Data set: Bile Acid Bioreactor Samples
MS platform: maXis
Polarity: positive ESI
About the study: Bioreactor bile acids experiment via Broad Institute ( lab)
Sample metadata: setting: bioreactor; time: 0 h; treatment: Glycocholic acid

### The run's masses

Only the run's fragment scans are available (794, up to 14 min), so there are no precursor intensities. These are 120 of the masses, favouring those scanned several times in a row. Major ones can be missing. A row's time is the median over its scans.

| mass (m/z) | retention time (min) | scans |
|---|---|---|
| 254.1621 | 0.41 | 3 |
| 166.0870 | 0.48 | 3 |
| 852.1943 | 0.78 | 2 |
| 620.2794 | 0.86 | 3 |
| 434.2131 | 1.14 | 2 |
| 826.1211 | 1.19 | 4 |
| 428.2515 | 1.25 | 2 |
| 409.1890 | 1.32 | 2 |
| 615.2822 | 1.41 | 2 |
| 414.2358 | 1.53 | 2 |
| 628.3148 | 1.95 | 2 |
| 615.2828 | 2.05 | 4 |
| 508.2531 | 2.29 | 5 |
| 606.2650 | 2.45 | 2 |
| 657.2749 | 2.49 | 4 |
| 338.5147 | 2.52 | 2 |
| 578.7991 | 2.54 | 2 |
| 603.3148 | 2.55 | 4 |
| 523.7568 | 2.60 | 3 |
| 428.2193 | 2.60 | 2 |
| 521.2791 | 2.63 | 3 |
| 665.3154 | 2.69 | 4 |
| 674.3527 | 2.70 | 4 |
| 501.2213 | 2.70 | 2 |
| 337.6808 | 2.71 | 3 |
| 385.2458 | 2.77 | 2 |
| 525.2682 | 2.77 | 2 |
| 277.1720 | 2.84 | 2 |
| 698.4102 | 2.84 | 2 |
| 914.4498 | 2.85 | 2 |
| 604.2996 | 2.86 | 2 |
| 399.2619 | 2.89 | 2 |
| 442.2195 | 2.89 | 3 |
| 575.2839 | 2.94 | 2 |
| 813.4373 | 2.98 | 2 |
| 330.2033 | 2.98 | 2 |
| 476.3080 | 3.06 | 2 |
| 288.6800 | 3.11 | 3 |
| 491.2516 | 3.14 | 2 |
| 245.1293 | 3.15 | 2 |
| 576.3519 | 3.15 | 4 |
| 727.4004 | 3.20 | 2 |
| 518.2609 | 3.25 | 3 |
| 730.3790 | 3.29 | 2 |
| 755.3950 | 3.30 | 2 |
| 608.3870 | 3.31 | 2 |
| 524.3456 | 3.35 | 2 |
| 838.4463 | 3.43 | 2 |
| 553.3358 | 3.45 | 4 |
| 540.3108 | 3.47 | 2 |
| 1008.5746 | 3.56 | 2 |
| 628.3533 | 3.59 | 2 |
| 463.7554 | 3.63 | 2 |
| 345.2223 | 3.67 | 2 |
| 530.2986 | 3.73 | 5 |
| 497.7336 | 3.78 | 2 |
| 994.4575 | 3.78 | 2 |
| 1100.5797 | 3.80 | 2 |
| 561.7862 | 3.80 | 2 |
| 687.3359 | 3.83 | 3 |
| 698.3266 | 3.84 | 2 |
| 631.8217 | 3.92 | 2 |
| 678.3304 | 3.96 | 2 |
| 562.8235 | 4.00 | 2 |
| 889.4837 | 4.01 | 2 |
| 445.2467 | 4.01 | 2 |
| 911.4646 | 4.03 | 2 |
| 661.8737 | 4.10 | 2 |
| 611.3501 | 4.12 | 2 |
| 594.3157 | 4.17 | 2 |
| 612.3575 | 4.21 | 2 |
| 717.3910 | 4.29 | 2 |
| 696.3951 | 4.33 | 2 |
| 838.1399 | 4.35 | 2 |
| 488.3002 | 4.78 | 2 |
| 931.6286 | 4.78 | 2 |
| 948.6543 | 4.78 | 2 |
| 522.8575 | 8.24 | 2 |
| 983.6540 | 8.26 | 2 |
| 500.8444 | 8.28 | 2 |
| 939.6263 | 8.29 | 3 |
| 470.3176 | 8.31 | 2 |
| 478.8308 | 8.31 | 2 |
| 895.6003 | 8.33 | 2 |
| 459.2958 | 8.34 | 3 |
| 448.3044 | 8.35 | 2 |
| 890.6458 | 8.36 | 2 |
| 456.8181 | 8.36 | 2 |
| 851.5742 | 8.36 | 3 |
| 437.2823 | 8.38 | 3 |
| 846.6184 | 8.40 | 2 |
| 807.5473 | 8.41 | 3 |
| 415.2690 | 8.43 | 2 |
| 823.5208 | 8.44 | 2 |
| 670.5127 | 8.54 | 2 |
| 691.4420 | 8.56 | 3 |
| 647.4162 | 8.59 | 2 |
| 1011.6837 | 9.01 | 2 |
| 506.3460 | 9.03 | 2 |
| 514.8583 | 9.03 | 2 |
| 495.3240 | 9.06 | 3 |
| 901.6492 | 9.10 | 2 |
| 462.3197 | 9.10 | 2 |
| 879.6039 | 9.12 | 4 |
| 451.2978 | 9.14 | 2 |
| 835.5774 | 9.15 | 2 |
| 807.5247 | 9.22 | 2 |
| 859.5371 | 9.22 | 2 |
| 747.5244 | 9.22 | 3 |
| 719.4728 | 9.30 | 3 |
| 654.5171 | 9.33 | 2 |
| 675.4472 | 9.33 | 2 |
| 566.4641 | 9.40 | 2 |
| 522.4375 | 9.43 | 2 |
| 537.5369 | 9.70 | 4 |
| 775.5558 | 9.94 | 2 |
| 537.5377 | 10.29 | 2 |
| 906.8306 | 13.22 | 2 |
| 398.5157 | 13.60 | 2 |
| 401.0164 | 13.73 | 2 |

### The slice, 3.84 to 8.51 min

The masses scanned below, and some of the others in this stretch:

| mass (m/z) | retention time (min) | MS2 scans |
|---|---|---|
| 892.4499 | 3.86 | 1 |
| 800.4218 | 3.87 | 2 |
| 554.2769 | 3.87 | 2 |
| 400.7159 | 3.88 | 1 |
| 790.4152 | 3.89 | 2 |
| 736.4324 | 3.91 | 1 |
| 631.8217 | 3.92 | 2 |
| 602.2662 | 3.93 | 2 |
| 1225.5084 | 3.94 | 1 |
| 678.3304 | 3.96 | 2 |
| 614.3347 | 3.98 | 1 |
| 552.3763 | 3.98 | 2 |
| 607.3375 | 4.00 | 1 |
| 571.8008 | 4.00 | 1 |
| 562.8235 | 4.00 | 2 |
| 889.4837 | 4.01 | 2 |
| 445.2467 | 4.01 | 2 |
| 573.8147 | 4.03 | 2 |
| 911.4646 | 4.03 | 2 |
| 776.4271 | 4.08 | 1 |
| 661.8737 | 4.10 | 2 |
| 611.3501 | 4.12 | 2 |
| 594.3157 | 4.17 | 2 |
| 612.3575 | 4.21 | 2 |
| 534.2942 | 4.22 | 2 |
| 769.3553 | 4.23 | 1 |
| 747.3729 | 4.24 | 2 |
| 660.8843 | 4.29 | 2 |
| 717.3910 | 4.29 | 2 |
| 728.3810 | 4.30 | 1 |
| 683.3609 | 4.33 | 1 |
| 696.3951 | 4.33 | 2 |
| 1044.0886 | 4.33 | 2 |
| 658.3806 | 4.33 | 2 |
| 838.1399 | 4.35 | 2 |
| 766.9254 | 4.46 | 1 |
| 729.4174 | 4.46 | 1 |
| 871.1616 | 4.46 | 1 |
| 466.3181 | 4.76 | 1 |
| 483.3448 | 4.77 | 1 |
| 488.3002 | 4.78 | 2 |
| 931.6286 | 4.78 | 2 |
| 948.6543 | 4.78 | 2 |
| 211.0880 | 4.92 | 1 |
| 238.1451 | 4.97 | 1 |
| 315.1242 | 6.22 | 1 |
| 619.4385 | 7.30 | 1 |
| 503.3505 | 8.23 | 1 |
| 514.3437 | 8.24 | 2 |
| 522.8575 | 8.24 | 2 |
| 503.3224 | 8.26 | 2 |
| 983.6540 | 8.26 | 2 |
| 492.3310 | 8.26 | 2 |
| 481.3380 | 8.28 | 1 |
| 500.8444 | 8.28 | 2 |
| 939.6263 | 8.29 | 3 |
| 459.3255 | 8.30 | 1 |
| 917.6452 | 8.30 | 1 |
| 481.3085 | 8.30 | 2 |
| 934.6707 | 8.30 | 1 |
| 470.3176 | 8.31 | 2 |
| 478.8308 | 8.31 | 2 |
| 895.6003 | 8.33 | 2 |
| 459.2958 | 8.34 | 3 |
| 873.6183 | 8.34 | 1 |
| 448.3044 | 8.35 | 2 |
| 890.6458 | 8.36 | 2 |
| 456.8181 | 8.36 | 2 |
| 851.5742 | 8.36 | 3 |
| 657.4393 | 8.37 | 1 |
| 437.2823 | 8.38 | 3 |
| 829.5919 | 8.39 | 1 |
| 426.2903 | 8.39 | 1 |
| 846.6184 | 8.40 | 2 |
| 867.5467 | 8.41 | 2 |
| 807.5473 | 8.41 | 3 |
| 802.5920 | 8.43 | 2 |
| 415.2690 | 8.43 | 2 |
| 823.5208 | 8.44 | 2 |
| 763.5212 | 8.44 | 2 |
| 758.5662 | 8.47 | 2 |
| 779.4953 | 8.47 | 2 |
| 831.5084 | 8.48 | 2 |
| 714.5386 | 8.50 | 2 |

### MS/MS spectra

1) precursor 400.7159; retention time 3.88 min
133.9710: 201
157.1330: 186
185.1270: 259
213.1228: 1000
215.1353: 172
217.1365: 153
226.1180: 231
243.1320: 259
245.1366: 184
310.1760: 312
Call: No annotation.

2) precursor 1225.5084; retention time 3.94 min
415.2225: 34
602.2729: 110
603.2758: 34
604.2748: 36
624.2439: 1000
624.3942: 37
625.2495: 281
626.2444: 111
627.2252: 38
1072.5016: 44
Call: Ion formula C58H78N10NaO14S2+; adduct and structure open. Another ion of the same compound would help confirm this. Much of the strong signal is not assigned to this ion.

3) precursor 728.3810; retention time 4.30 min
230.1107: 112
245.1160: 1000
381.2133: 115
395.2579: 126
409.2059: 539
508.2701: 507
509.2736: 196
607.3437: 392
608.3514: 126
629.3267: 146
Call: Ranked ion formulas (unconfirmed): C36H59NO12P+, score 0.19; C43H54NO9+, score 0.16.

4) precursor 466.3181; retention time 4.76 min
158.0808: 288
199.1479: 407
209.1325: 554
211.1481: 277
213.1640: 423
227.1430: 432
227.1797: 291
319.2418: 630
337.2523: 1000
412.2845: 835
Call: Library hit: glycocholic acid; C26H43NO6; [M+H]+; CC(CCC(=O)NCC(=O)O)C1CCC2C3C(O)CC4CC(O)CCC4(C)C3CC(O)C12C. Belongs to Steroids and steroid derivatives.
Fragment ions: 158.0808 = C7H12NO3+ from *C(C)CCC(=O)NCC(=O)O; 199.1479 = C15H19+; 209.1325 = C16H17+; 211.1481 = C16H19+; 213.1640 = C16H21+; 227.1430 = C16H19O+; 227.1797 = C17H23+; 319.2418 = C24H31+; 337.2523 = C24H33O+; 412.2845 = C26H38NO3+ loss of 3 H2O

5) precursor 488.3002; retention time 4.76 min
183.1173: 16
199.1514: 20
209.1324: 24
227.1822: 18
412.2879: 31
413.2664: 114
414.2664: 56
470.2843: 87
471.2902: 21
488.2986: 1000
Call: Appears at about the same time as scan 4, and the two masses fit one molecule, C26H43NO6, as [M+H]+ there and [M+Na]+ here. [M+Na]+ of C26H43NO6; a weak lead is glycocholic acid, CC(CCC(=O)NCC(=O)O)C1CCC2C3C(O)CC4CC(O)CCC4(C)C3CC(O)C12C or something close to it. Likely class: Steroids and steroid derivatives.
Fragment ions: 183.1173 = C14H15+; 412.2879 = C26H38NO3+; 413.2664 = C24H38NaO4+ loss of C2H5NO2; 414.2664 = C25H36NO4+; 470.2843 = C26H41NNaO5+ loss of H2O; 488.2986 = precursor

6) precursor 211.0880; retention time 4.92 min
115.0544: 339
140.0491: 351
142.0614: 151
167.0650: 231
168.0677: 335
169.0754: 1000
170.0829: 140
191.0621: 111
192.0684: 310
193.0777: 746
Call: C13H11N2O+; most likely C13H10N2O as [M+H]+. No structure assigned. This scan alone may not settle the call.
Fragment ions: 115.0544 = C9H7+ loss of C4H4N2O; 140.0491 = C10H6N+ loss of C3H5NO; 169.0754 = C11H9N2+ loss of C2H2O; 193.0777 = C13H9N2+ loss of H2O
Chance of each structure for C13H10N2O [M+H]+: 1-acetyl beta carboline, CC(=O)c1nccc2c1[nH]c1ccccc12, p=0.39; 1-(1H-perimidin-2-yl)ethanone, CC(=O)C1=Nc2cccc3cccc(c23)N1, p=0.05; 1-(9H-pyrido[3,4-b]indol-4-yl)ethanone, CC(=O)c1cncc2[nH]c3ccccc3c12, p=0.03; something else, p=0.53

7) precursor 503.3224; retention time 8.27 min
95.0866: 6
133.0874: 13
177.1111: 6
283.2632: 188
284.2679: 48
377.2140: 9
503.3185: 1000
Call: Ranked ion formulas (unconfirmed): C26H47O9+, score 0.34.

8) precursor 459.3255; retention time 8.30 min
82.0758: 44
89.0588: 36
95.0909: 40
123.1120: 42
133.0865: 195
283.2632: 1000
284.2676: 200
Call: Ranked ion formulas (unconfirmed): C24H47N2O4S+, score 0.12.

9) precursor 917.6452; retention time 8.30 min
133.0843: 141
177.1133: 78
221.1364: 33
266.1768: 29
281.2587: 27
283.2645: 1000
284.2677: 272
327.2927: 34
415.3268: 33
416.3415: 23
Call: Tentative composition C50H94O12P+. Another ion of the same compound would help confirm this.
Fragment ions: 283.2645 = C18H35O2+

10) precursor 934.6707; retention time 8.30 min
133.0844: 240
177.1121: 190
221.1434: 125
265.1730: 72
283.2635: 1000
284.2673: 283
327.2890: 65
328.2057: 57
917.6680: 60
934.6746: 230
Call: Likely CCCCCCCCCCCCCCCC(=O)OCCOCCOCCOCCOCCOCCOCCOCCOCCOCCOCCOCCOCCOCCOCCO or a close isomer (C46H92O17, [M+NH4]+).
Fragment ions: 133.0844 = C6H13O3+; 177.1121 = C8H17O4+; 283.2635 = C18H35O2+; 327.2890 = C20H39O3+; 328.2057 = C24H26N+; 934.6746 = precursor

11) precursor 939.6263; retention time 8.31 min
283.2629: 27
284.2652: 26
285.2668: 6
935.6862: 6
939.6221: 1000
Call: Appears at about the same time as scan 10, and the two masses fit one molecule, C46H92O17, as [M+NH4]+ there and [M+Na]+ here. That would make the ion C46H92NaO17+.

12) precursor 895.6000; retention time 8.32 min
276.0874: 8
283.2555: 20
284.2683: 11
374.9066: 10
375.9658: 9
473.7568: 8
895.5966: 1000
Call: Tentative composition C44H88NaO16+. This scan alone may not settle the call.

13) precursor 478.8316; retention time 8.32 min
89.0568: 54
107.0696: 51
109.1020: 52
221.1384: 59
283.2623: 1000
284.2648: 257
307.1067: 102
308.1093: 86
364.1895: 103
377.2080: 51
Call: By mass alone: 109.1020 C8H13+, 107.0696 C4H11O3+.

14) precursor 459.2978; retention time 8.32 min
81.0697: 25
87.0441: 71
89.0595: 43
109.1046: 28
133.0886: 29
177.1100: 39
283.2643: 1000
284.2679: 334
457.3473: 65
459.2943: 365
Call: Losses from the precursor: C6H8O6 to 283.2643. By mass alone: 87.0441 C4H7O2+. Ranked ion formulas (unconfirmed): C23H44N2O5P+, score 0.17.

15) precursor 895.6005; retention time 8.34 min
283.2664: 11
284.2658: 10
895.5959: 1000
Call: Tentative composition C44H88NaO16+. This scan alone may not settle the call.

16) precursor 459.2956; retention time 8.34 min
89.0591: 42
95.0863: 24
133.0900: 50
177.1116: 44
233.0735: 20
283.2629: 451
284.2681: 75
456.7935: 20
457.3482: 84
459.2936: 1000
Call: Losses from the precursor: C6H8O6 to 283.2629. By mass alone: 95.0863 C7H11+, 89.0591 C4H9O2+.

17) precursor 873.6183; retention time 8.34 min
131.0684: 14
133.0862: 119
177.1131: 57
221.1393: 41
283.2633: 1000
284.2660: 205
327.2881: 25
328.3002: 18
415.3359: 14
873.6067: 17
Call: [M+H]+ of C44H88O16; a weak lead is CCCCCCCCCCCCCCCC(=O)OCCOCCOCCOCCOCCOCCOCCOCCOCCOCCOCCOCCOCCOCCO or something close to it.
Fragment ions: 133.0862 = C6H13O3+; 177.1131 = C8H17O4+; 221.1393 = C10H21O5+; 283.2633 = C18H35O2+; 873.6067 = precursor

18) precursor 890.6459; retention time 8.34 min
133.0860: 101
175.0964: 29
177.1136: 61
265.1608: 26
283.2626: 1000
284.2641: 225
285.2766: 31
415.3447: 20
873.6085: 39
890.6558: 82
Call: Comes out with scan 17, and together they fit one molecule, C44H88O16, as [M+H]+ there and [M+NH4]+ here. Likely CCCCCCCCCCCCCCCC(=O)OCCOCCOCCOCCOCCOCCOCCOCCOCCOCCOCCOCCOCCOCCO or a close isomer (C44H88O16, [M+NH4]+).
Fragment ions: 133.0860 = C6H13O3+; 177.1136 = C8H17O4+; 283.2626 = C18H35O2+

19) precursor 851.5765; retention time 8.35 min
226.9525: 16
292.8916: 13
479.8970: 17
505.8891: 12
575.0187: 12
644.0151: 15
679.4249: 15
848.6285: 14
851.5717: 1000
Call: Tentative composition C42H84NaO15+. Another ion of the same compound would help confirm this.

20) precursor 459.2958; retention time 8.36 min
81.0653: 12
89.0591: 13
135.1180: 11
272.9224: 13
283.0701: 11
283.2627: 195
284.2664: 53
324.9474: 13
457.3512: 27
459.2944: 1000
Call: Losses from the precursor: C6H8O6 to 283.2627. By mass alone: 135.1180 C10H15+, 89.0591 C4H9O2+.

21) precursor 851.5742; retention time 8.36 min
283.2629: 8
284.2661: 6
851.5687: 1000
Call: [M+Na]+ of C42H84O15; a weak lead is CCCCCCCCCCCCCCCC(=O)OCCOCCOCCOCCOCCOCCOCCOCCOCCOCCOCCOCCOCCO or something close to it. Another ion of the same compound would help confirm this.
Fragment ions: 283.2629 = C18H35O2+; 851.5687 = precursor

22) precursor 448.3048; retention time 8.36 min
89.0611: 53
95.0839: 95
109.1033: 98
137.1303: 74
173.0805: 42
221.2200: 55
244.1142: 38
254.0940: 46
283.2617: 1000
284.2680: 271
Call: By mass alone: 89.0611 C4H9O2+. Ranked ion formulas (unconfirmed): C26H42NO5+, score 0.44.

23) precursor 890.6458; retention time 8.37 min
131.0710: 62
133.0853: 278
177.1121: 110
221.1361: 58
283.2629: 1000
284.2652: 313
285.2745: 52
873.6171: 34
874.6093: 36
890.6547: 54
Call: Comes out with scan 17, and together they fit one molecule, C44H88O16, as [M+H]+ there and [M+NH4]+ here. [M+NH4]+ of C44H88O16; a weak lead is CCCCCCCCCCCCCCCC(=O)OCCOCCOCCOCCOCCOCCOCCOCCOCCOCCOCCOCCOCCOCCO or something close to it. Likely class: Fatty Acyls.
Fragment ions: 131.0710 = C6H11O3+; 133.0853 = C6H13O3+; 177.1121 = C8H17O4+; 221.1361 = C10H21O5+; 283.2629 = C18H35O2+

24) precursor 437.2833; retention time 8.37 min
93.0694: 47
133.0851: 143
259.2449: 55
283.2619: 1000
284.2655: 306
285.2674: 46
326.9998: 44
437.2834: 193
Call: Ranked ion formulas (unconfirmed): C25H42O4P+, score 0.64. Top candidate: [M+H]+ of C25H41O4P. Under C25H42O4P+: fragment formulas: 259.2449 C19H31+, 93.0694 C7H9+.

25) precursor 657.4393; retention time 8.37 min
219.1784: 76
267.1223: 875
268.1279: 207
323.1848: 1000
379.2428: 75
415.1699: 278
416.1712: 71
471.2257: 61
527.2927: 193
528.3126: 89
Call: Tentatively CC(C)(C)c1cc(CCC(=O)OCC(CO)(CO)COC(=O)CCc2cc(C(C)(C)C)c(O)c(C(C)(C)C)c2)cc(C(C)(C)C)c1O (C39H60O8, [M+H]+). Likely class: Benzene and substituted derivatives.
Fragment ions: 267.1223 = C14H19O5+; 323.1848 = C18H27O5+; 415.1699 = C23H27O7+
Chance of each structure for C39H60O8 [M+H]+: CC(C)(C)c1cc(CCC(=O)OCC(CO)(CO)COC(=O)CCc2cc(C(C)(C)C)c(O)c(C(C)(C)C)c2)cc(C(C)(C)C)c1O, p=0.61; CC(C)(C)c1cc(CCC(=O)OCC(C)(COC(=O)CCc2cc(C(C)(C)C)c(O)c(C(C)(C)C)c2)C(O)O)cc(C(C)(C)C)c1O, p=0.07; something else, p=0.32

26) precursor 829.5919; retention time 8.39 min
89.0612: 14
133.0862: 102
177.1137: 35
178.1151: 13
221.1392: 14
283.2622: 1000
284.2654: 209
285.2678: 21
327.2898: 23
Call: Appears at about the same time as scan 21, and together they fit one molecule, C42H84O15, as [M+Na]+ there and [M+H]+ here. [M+H]+ of C42H84O15; a weak lead is CCCCCCCCCCCCCCCC(=O)OCCOCCOCCOCCOCCOCCOCCOCCOCCOCCOCCOCCOCCO or something close to it.
Fragment ions: 133.0862 = C6H13O3+; 283.2622 = C18H35O2+

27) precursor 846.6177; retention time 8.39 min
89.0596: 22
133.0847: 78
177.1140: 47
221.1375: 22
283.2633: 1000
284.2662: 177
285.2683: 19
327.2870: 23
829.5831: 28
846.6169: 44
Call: Appears at about the same time as scan 21, and the two masses fit one molecule, C42H84O15, as [M+Na]+ there and [M+NH4]+ here. Likely CCCCCCCCCCCCCCCC(=O)OCCOCCOCCOCCOCCOCCOCCOCCOCCOCCOCCOCCOCCO or a close isomer (C42H84O15, [M+NH4]+). Likely class: Fatty Acyls.
Fragment ions: 133.0847 = C6H13O3+; 283.2633 = C18H35O2+; 846.6169 = precursor

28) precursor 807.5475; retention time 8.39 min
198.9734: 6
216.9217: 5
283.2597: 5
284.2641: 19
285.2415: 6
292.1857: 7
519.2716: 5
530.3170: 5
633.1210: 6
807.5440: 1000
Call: Ion formula C40H80NaO14+; adduct and structure open. Another ion of the same compound would help confirm this.

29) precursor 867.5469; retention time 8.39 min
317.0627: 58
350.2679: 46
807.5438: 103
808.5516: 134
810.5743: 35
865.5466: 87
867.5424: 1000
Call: Appears at about the same time as scan 27, and the two masses fit one molecule, C42H84O15, as [M+NH4]+ there and [M+K]+ here. That would make the ion C42H84KO15+.

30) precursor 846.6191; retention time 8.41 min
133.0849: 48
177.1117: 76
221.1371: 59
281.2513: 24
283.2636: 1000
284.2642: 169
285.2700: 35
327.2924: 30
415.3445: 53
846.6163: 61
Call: Elutes with scan 21, and together they fit one molecule, C42H84O15, as [M+Na]+ there and [M+NH4]+ here. Likely CCCCCCCCCCCCCCCC(=O)OCCOCCOCCOCCOCCOCCOCCOCCOCCOCCOCCOCCOCCO or a close isomer (C42H84O15, [M+NH4]+).
Fragment ions: 133.0849 = C6H13O3+; 177.1117 = C8H17O4+; 221.1371 = C10H21O5+; 283.2636 = C18H35O2+; 846.6163 = precursor

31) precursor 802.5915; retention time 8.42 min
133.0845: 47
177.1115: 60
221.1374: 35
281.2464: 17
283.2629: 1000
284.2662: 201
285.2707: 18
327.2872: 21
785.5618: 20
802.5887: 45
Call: Likely CCCCCCCCCCCCCCCC(=O)OCCOCCOCCOCCOCCOCCOCCOCCOCCOCCOCCOCCO or a close isomer (C40H80O14, [M+NH4]+). Likely class: Fatty Acyls.
Fragment ions: 133.0845 = C6H13O3+; 177.1115 = C8H17O4+; 283.2629 = C18H35O2+; 802.5887 = precursor

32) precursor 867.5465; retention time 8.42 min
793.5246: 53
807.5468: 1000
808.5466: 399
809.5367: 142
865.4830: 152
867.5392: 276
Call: Comes out with scan 27, and the two masses fit one molecule, C42H84O15, as [M+NH4]+ there and [M+K]+ here. That would make the ion C42H84KO15+.

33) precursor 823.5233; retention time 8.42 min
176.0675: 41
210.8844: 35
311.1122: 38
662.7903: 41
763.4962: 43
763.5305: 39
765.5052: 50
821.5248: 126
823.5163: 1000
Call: Appears at about the same time as scan 31, and together they fit one molecule, C40H80O14, as [M+NH4]+ there and [M+K]+ here. The ion is then C40H80KO14+.
Fragment ions: 311.1122 = C15H19O7+; 763.4962 = C38H76KO12+ loss of C2H4O2; 765.5052 = C38H78KO12+ loss of C2H2O2; 823.5163 = precursor

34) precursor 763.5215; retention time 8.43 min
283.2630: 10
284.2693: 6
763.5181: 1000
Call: Likely CCCCCCCCCCCCCCCC(=O)OCCOCCOCCOCCOCCOCCOCCOCCOCCOCCOCCO or a close isomer (C38H76O13, [M+Na]+).
Fragment ions: 283.2630 = C18H35O2+; 763.5181 = precursor

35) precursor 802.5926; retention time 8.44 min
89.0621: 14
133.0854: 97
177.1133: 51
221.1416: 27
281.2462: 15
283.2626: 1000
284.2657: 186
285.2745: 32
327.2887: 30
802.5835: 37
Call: Likely CCCCCCCCCCCCCCCC(=O)OCCOCCOCCOCCOCCOCCOCCOCCOCCOCCOCCOCCO or a close isomer (C40H80O14, [M+NH4]+). Likely class: Fatty Acyls.
Fragment ions: 133.0854 = C6H13O3+; 177.1133 = C8H17O4+; 283.2626 = C18H35O2+; 802.5835 = precursor

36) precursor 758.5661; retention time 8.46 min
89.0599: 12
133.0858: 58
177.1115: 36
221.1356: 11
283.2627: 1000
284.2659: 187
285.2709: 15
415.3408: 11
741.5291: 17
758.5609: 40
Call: Appears at about the same time as scan 34, and the two masses fit one molecule, C38H76O13, as [M+Na]+ there and [M+NH4]+ here. Likely CCCCCCCCCCCCCCCC(=O)OCCOCCOCCOCCOCCOCCOCCOCCOCCOCCOCCO or a close isomer (C38H76O13, [M+NH4]+). Likely class: Fatty Acyls.
Fragment ions: 133.0858 = C6H13O3+; 283.2627 = C18H35O2+; 758.5609 = precursor

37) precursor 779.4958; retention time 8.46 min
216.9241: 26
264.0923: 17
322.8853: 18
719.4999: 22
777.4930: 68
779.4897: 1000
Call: Elutes with scan 34, and together they fit one molecule, C38H76O13, as [M+Na]+ there and [M+K]+ here. That would make the ion C38H76KO13+.

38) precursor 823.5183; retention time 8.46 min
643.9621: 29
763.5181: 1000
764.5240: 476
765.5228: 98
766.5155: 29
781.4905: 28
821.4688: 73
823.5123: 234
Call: Appears at about the same time as scan 31, and the two masses fit one molecule, C40H80O14, as [M+NH4]+ there and [M+K]+ here. So this ion is probably C40H80KO14+.

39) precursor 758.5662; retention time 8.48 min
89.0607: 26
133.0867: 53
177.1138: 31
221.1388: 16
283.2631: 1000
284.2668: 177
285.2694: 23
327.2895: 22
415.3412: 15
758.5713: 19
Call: Elutes with scan 34, and the two masses fit one molecule, C38H76O13, as [M+Na]+ there and [M+NH4]+ here. Likely CCCCCCCCCCCCCCCC(=O)OCCOCCOCCOCCOCCOCCOCCOCCOCCOCCOCCO or a close isomer (C38H76O13, [M+NH4]+). Likely class: Fatty Acyls.
Fragment ions: 133.0867 = C6H13O3+; 283.2631 = C18H35O2+

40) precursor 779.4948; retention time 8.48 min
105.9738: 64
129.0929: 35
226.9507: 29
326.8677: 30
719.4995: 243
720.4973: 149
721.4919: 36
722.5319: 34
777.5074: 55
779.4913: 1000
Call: Comes out with scan 34, and the two masses fit one molecule, C38H76O13, as [M+Na]+ there and [M+K]+ here. That would make the ion C38H76KO13+.

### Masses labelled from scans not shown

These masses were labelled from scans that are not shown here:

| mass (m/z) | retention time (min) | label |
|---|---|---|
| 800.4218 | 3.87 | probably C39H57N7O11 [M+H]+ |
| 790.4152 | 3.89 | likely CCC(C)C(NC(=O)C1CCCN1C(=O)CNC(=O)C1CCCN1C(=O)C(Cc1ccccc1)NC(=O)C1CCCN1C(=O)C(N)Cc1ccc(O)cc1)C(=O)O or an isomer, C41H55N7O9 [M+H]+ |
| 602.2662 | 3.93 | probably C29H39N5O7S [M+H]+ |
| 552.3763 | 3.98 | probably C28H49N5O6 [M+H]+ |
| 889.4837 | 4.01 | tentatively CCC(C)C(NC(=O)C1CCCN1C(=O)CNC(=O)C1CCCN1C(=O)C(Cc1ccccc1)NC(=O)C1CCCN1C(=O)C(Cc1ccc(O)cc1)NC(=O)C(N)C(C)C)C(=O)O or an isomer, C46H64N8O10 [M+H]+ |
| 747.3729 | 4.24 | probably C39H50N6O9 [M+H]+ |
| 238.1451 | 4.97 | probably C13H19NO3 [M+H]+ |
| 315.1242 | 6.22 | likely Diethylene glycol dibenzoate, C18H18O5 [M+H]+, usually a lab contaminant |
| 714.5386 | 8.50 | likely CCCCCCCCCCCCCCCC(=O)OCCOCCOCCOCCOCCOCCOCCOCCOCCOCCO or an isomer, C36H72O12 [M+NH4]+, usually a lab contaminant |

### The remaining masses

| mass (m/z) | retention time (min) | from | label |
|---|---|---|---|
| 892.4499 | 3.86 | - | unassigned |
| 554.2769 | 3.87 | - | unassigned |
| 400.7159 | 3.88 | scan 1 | unassigned |
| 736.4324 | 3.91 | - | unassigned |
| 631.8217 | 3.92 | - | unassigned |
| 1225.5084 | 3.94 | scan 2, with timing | probably [2M+Na]+ of the molecule that gives 602.2662 (C29H39N5O7S) |
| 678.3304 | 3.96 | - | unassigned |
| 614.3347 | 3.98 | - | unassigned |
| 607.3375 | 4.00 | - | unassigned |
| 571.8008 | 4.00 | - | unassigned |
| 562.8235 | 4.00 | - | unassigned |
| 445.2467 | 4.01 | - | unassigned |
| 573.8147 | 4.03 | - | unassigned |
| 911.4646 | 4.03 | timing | probably [M+Na]+ of the molecule that gives 889.4837 (C46H64N8O10) |
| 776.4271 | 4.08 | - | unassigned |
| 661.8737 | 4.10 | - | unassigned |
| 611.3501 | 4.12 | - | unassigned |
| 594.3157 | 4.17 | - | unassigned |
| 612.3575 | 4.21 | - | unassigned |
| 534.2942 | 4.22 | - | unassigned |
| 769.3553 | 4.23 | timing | probably [M+Na]+ of the molecule that gives 747.3729 (C39H50N6O9) |
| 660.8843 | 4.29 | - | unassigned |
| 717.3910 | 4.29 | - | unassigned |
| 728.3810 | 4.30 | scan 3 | unassigned |
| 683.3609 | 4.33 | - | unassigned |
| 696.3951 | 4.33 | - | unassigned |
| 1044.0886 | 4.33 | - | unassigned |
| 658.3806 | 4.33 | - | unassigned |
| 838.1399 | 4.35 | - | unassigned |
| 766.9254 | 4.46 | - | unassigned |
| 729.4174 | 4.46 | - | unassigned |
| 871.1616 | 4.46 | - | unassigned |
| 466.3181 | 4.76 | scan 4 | putatively glycocholic acid, C26H43NO6 [M+H]+ |
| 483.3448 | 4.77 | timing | probably [M+NH4]+ of the molecule that gives 466.3181 (putatively glycocholic acid) |
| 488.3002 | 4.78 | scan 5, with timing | probably [M+Na]+ of the molecule that gives 466.3181 (putatively glycocholic acid) |
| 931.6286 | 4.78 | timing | probably [2M+H]+ of the molecule that gives 466.3181 (putatively glycocholic acid) |
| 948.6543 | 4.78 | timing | probably [2M+NH4]+ of the molecule that gives 466.3181 (putatively glycocholic acid) |
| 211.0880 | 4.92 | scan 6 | probably C13H10N2O [M+H]+ |
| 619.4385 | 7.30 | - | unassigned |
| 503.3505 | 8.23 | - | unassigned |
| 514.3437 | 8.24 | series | probably a PEG-type polymer or detergent, in a series 44.026 Da apart in neutral mass |
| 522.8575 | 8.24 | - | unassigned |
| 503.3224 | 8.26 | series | probably a PEG-type polymer or detergent, in a series 44.026 Da apart in neutral mass |
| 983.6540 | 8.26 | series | probably a PEG-type polymer or detergent, in a series 44.026 Da apart in neutral mass |
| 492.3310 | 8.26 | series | probably a PEG-type polymer or detergent, in a series 44.026 Da apart in neutral mass |
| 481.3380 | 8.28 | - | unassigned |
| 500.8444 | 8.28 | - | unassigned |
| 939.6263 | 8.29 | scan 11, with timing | probably [M+Na]+ of the molecule that gives 934.6707 (C46H92O17), usually a lab contaminant |
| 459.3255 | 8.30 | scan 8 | unassigned |
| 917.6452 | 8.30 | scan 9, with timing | tentatively C50H94O12P+, though it may just be [M+H]+ of the molecule that gives 934.6707 (C46H92O17), usually a lab contaminant |
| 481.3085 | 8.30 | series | probably a PEG-type polymer or detergent, in a series 44.026 Da apart in neutral mass |
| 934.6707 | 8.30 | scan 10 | likely CCCCCCCCCCCCCCCC(=O)OCCOCCOCCOCCOCCOCCOCCOCCOCCOCCOCCOCCOCCOCCOCCO or an isomer, C46H92O17 [M+NH4]+, usually a lab contaminant |
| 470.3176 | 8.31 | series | probably a PEG-type polymer or detergent, in a series 44.026 Da apart in neutral mass |
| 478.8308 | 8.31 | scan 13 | unassigned |
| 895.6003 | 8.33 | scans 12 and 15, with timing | probably [M+Na]+ of the molecule that gives 890.6458 (C44H88O16), usually a lab contaminant |
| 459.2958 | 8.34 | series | probably a PEG-type polymer or detergent, in a series 44.026 Da apart in neutral mass |
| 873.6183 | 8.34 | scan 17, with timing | probably [M+H]+ of the molecule that gives 890.6458 (C44H88O16), usually a lab contaminant |
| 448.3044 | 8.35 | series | probably a PEG-type polymer or detergent, in a series 44.026 Da apart in neutral mass |
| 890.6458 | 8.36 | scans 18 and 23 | likely CCCCCCCCCCCCCCCC(=O)OCCOCCOCCOCCOCCOCCOCCOCCOCCOCCOCCOCCOCCOCCO or an isomer, C44H88O16 [M+NH4]+, usually a lab contaminant |
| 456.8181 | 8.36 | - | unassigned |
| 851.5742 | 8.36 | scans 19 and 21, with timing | probably [M+Na]+ of the molecule that gives 846.6184 (C42H84O15), usually a lab contaminant |
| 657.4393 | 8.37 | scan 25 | tentatively CC(C)(C)c1cc(CCC(=O)OCC(CO)(CO)COC(=O)CCc2cc(C(C)(C)C)c(O)c(C(C)(C)C)c2)cc(C(C)(C)C)c1O, C39H60O8 [M+H]+, usually a lab contaminant |
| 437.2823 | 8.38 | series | probably a PEG-type polymer or detergent, in a series 44.026 Da apart in neutral mass |
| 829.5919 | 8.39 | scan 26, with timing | probably [M+H]+ of the molecule that gives 846.6184 (C42H84O15), usually a lab contaminant |
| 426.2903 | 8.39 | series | probably a PEG-type polymer or detergent, in a series 44.026 Da apart in neutral mass |
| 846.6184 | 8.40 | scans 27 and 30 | likely CCCCCCCCCCCCCCCC(=O)OCCOCCOCCOCCOCCOCCOCCOCCOCCOCCOCCOCCOCCO or an isomer, C42H84O15 [M+NH4]+, usually a lab contaminant |
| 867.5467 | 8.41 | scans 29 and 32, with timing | probably [M+K]+ of the molecule that gives 846.6184 (C42H84O15), usually a lab contaminant |
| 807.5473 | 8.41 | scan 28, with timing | probably [M+Na]+ of the molecule that gives 802.5920 (C40H80O14), usually a lab contaminant |
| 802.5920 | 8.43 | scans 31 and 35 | likely CCCCCCCCCCCCCCCC(=O)OCCOCCOCCOCCOCCOCCOCCOCCOCCOCCOCCOCCO or an isomer, C40H80O14 [M+NH4]+, usually a lab contaminant |
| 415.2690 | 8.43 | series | probably a PEG-type polymer or detergent, in a series 44.026 Da apart in neutral mass |
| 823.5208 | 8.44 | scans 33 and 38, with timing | probably [M+K]+ of the molecule that gives 802.5920 (C40H80O14), usually a lab contaminant |
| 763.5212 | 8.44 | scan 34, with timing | probably [M+Na]+ of the molecule that gives 758.5662 (C38H76O13), usually a lab contaminant |
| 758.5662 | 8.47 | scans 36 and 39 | likely CCCCCCCCCCCCCCCC(=O)OCCOCCOCCOCCOCCOCCOCCOCCOCCOCCOCCO or an isomer, C38H76O13 [M+NH4]+, usually a lab contaminant |
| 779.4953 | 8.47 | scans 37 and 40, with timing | probably [M+K]+ of the molecule that gives 758.5662 (C38H76O13), usually a lab contaminant |
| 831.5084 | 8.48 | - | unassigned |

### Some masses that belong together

- At 3.93 min, 2 masses probably come from one molecule, C29H39N5O7S: 602.2662 [M+H]+ and 1225.5084 [2M+Na]+.
- At 4.01 min, 2 masses probably come from one molecule, tentatively CCC(C)C(NC(=O)C1CCCN1C(=O)CNC(=O)C1CCCN1C(=O)C(Cc1ccccc1)NC(=O)C1CCCN1C(=O)C(Cc1ccc(O)cc1)NC(=O)C(N)C(C)C)C(=O)O or an isomer (C46H64N8O10): 889.4837 [M+H]+ and 911.4646 [M+Na]+.
- At 4.24 min, 2 masses probably come from one molecule, C39H50N6O9: 747.3729 [M+H]+ and 769.3553 [M+Na]+.
- At 4.76 min, 5 masses probably come from one molecule, putatively glycocholic acid (C26H43NO6): 466.3181 [M+H]+, 488.3002 [M+Na]+, 483.3448 [M+NH4]+, 931.6286 [2M+H]+ and 948.6543 [2M+NH4]+.
- At 8.30 min, 2 masses probably come from one molecule, likely CCCCCCCCCCCCCCCC(=O)OCCOCCOCCOCCOCCOCCOCCOCCOCCOCCOCCOCCOCCOCCOCCO or an isomer (C46H92O17), usually a lab contaminant: 934.6707 [M+NH4]+ and 939.6263 [M+Na]+.
- At 8.36 min, 3 masses probably come from one molecule, likely CCCCCCCCCCCCCCCC(=O)OCCOCCOCCOCCOCCOCCOCCOCCOCCOCCOCCOCCOCCOCCO or an isomer (C44H88O16), usually a lab contaminant: 890.6458 [M+NH4]+, 873.6183 [M+H]+ and 895.6003 [M+Na]+.
- At 8.40 min, 4 masses probably come from one molecule, likely CCCCCCCCCCCCCCCC(=O)OCCOCCOCCOCCOCCOCCOCCOCCOCCOCCOCCOCCOCCO or an isomer (C42H84O15), usually a lab contaminant: 846.6184 [M+NH4]+, 829.5919 [M+H]+, 851.5742 [M+Na]+ and 867.5467 [M+K]+.
- At 8.43 min, 3 masses probably come from one molecule, likely CCCCCCCCCCCCCCCC(=O)OCCOCCOCCOCCOCCOCCOCCOCCOCCOCCOCCOCCO or an isomer (C40H80O14), usually a lab contaminant: 802.5920 [M+NH4]+, 807.5473 [M+Na]+ and 823.5208 [M+K]+.
- At 8.47 min, 3 masses probably come from one molecule, likely CCCCCCCCCCCCCCCC(=O)OCCOCCOCCOCCOCCOCCOCCOCCOCCOCCOCCO or an isomer (C38H76O13), usually a lab contaminant: 758.5662 [M+NH4]+, 763.5212 [M+Na]+ and 779.4953 [M+K]+.